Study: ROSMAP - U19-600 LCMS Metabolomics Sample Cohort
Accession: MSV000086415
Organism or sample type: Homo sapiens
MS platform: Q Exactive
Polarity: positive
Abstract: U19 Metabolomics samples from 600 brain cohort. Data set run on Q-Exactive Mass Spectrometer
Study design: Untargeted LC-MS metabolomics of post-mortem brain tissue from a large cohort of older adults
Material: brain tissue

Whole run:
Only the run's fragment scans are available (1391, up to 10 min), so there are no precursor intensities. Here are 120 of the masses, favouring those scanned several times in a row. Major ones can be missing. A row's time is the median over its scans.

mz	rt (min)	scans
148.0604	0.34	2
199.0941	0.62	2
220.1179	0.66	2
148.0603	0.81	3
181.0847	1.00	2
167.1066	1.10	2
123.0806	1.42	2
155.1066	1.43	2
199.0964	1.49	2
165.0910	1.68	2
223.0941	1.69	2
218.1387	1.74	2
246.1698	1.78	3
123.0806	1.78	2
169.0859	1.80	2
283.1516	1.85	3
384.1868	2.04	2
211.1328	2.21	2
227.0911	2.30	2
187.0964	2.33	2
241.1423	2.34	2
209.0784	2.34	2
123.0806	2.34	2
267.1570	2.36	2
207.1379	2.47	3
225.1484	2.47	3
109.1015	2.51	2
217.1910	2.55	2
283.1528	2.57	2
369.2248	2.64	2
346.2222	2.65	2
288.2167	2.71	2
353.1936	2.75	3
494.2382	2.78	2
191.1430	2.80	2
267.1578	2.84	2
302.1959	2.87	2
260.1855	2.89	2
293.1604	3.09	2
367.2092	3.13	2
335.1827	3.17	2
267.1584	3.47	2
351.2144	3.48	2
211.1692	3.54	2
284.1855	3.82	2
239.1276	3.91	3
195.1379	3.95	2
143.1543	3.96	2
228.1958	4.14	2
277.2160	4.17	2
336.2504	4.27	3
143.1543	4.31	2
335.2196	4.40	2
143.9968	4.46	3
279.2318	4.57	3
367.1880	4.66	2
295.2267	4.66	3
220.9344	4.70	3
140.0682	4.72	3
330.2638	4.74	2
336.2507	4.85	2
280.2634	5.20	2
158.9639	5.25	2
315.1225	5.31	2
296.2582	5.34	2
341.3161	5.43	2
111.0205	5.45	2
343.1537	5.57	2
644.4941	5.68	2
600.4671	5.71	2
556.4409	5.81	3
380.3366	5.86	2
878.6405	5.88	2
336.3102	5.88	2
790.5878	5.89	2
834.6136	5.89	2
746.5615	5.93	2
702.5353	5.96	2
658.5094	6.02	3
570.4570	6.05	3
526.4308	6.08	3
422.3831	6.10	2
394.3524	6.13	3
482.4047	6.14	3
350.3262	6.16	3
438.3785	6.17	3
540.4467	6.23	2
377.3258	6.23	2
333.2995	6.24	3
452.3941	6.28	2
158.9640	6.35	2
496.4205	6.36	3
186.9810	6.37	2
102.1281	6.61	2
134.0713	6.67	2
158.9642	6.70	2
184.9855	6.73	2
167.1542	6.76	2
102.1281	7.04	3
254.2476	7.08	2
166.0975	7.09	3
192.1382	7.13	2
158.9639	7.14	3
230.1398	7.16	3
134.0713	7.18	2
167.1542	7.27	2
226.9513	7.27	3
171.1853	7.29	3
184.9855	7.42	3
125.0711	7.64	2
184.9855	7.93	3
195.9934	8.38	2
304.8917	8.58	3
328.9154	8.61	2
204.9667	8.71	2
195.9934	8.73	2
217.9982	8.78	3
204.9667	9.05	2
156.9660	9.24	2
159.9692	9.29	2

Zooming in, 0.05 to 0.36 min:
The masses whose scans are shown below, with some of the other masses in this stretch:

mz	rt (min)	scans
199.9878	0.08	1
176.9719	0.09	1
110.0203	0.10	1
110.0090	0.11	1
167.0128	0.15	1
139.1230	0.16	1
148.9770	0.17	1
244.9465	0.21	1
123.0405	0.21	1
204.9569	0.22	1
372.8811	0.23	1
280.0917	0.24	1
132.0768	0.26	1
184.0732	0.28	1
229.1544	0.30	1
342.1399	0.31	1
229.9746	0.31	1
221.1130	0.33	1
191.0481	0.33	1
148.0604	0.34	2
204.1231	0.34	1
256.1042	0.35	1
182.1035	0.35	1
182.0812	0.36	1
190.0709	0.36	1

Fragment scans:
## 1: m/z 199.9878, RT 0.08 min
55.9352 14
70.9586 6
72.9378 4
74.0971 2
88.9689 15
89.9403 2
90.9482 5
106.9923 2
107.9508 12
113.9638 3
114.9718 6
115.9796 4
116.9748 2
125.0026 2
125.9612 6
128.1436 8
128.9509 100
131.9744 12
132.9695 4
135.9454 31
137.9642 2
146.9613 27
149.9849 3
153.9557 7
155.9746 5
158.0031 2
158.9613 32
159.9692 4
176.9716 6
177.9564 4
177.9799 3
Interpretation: Reads as inorganic or metal-containing ion. Confidence 0.80.

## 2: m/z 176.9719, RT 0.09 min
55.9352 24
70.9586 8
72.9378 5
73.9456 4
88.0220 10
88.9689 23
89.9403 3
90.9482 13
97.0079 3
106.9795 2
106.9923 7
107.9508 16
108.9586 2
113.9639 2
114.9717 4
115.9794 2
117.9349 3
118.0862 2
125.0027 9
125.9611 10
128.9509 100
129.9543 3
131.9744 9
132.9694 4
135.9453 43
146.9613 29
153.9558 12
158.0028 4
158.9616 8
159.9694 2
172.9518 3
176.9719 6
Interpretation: Reads as inorganic or metal-containing ion. Confidence 0.80.

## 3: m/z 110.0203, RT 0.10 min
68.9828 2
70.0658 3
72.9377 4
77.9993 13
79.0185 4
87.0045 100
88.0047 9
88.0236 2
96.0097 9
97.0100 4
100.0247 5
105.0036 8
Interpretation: Reads as inorganic or metal-containing ion. A better scan would help confirm this. Confidence 0.89.

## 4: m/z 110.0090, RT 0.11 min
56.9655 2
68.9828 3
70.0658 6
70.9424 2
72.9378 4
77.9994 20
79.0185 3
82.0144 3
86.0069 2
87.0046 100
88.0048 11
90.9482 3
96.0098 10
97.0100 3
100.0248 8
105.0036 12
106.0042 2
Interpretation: Probably not a sample metabolite as such: magnesium adduct ion, MgC3H4NO2+. Confidence 0.94.

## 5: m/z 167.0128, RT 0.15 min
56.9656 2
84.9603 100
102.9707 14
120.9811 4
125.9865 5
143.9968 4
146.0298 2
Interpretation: Reads as inorganic or metal-containing ion. Confidence 0.80.

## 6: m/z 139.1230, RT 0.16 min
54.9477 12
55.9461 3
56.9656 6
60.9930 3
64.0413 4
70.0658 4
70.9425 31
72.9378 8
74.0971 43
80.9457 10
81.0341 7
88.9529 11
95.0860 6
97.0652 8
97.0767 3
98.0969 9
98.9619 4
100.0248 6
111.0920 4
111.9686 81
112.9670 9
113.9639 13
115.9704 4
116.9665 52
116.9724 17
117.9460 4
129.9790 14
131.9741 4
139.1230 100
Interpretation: Ion formula probably C8H15N2+. Another ion of the same compound would help confirm this. Much of the strong signal is not assigned to this ion.

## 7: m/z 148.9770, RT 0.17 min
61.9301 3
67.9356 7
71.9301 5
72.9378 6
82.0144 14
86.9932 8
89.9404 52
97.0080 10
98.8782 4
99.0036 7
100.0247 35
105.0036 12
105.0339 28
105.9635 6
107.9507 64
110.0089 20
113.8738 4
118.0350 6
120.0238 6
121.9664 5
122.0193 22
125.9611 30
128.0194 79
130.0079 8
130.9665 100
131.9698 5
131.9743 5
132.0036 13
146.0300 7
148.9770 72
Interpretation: Reads as inorganic or metal-containing ion. Confidence 0.80.

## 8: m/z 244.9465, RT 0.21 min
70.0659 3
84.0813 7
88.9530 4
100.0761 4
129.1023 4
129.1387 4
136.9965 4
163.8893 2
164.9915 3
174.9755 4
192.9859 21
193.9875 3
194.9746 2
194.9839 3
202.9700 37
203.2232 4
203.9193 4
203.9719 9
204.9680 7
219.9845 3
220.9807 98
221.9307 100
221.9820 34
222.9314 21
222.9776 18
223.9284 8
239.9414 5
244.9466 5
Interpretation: Reads as inorganic or metal-containing ion. Confidence 0.80.

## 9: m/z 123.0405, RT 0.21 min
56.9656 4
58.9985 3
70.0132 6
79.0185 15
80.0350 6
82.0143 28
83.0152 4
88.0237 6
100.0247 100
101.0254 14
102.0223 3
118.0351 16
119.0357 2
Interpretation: Probably not a sample metabolite as such: magnesium adduct ion, MgC4H7N2O+. Confidence 0.87.

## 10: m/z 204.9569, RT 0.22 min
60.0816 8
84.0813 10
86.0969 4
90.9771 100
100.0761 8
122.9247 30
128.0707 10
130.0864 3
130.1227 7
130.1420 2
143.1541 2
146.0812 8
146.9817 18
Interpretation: Reads as inorganic or metal-containing ion. A better scan would help confirm this. Confidence 0.78.

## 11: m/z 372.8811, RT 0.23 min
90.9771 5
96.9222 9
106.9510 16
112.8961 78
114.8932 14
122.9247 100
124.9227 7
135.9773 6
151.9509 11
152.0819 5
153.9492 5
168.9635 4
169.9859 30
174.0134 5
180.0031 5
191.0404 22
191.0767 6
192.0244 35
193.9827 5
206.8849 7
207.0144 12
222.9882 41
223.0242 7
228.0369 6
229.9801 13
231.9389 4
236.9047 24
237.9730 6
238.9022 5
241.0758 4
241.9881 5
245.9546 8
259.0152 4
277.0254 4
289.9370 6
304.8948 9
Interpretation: Reads as inorganic or metal-containing ion. Confidence 0.65.

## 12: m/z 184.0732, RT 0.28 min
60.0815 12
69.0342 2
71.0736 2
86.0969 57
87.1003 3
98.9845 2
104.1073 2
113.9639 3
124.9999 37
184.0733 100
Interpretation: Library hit: Phosphocholine; C5H15NO4P; [M]+; C[N+](C)(C)CCOP(=O)(O)O.
Peaks:
- 184.0733 = C5H15NO4P+ (precursor)
- 124.9999 = C2H6O4P+ loss of C3H9N
- 104.1073 = C5H14NO+ choline
- 98.9845 = H4O4P+ loss of C5H11N
- 86.0969 = C5H12N+ loss of H3PO4
- 60.0815 = C3H10N+ protonated trimethylamine

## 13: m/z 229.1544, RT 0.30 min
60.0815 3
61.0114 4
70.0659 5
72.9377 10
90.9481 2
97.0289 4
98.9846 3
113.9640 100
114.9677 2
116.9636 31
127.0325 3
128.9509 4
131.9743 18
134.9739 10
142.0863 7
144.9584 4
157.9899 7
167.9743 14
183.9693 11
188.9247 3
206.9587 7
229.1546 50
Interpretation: Composition C11H21N2O3+; not identified further. A better scan would help confirm this. Much of the strong signal is not assigned to this ion.

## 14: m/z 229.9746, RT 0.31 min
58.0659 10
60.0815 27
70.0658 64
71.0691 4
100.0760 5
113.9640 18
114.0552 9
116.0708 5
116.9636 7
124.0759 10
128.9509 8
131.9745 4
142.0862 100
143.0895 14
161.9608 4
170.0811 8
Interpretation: Reads as inorganic or metal-containing ion. A better scan would help confirm this. Confidence 0.78.

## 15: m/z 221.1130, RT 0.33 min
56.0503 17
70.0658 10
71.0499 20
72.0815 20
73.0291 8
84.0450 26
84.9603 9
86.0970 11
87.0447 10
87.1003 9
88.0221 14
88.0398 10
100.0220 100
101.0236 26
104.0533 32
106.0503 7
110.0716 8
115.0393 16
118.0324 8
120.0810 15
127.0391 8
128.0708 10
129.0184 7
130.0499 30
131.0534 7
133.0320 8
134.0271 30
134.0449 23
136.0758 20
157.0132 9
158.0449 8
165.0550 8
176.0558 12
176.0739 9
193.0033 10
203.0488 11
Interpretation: Ion formula probably C8H17N2O5+. A better scan would help confirm this.

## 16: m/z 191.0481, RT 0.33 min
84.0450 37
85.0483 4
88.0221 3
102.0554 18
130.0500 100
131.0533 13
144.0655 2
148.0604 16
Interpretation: Composition C6H11N2O3S+; not identified further. Confidence 0.96.
Peaks:
- 130.0500 = C5H8NO3+ loss of CH3NS
- 102.0554 = C4H8NO2+ loss of C2H3NOS
- 84.0450 = C4H6NO+
Structure candidates for C6H10N2O3S [M+H]+, most likely first:
- 0.11 2-[[(4R)-1,3-thiazolidine-4-carbonyl]amino]acetic acid, O=C(O)CNC(=O)C1CSCN1 (in silico)
- 0.89 other

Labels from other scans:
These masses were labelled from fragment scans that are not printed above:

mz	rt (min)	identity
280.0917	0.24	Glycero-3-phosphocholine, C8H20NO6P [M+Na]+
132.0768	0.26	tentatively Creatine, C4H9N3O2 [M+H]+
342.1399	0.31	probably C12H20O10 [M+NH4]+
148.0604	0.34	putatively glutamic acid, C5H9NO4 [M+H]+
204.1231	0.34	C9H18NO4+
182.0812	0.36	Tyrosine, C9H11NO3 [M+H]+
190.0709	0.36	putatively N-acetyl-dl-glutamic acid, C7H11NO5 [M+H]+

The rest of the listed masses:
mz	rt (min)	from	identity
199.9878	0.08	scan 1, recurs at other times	probably an inorganic or metal-containing ion (perhaps background, or a peak's tail)
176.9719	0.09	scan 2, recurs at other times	probably an inorganic or metal-containing ion (perhaps background, or a peak's tail)
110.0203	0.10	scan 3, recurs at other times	probably an inorganic or metal-containing ion (perhaps background, or a peak's tail)
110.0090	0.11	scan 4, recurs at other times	probably a magnesium adduct ion (perhaps background, or a peak's tail)
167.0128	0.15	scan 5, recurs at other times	probably an inorganic or metal-containing ion (perhaps background, or a peak's tail)
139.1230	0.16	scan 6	tentatively C8H15N2+ (the spectrum may be mixed)
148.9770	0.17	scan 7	probably an inorganic or metal-containing ion
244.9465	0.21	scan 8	probably an inorganic or metal-containing ion
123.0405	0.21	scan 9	probably a magnesium adduct ion
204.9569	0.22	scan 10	probably an inorganic or metal-containing ion
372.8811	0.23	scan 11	probably an inorganic or metal-containing ion
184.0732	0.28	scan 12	putatively Phosphocholine, C5H15NO4P [M]+
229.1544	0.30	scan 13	probably C11H21N2O3+ (the spectrum may be mixed)
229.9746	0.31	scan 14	probably an inorganic or metal-containing ion
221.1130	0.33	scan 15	tentatively C8H17N2O5+
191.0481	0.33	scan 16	C6H11N2O3S+
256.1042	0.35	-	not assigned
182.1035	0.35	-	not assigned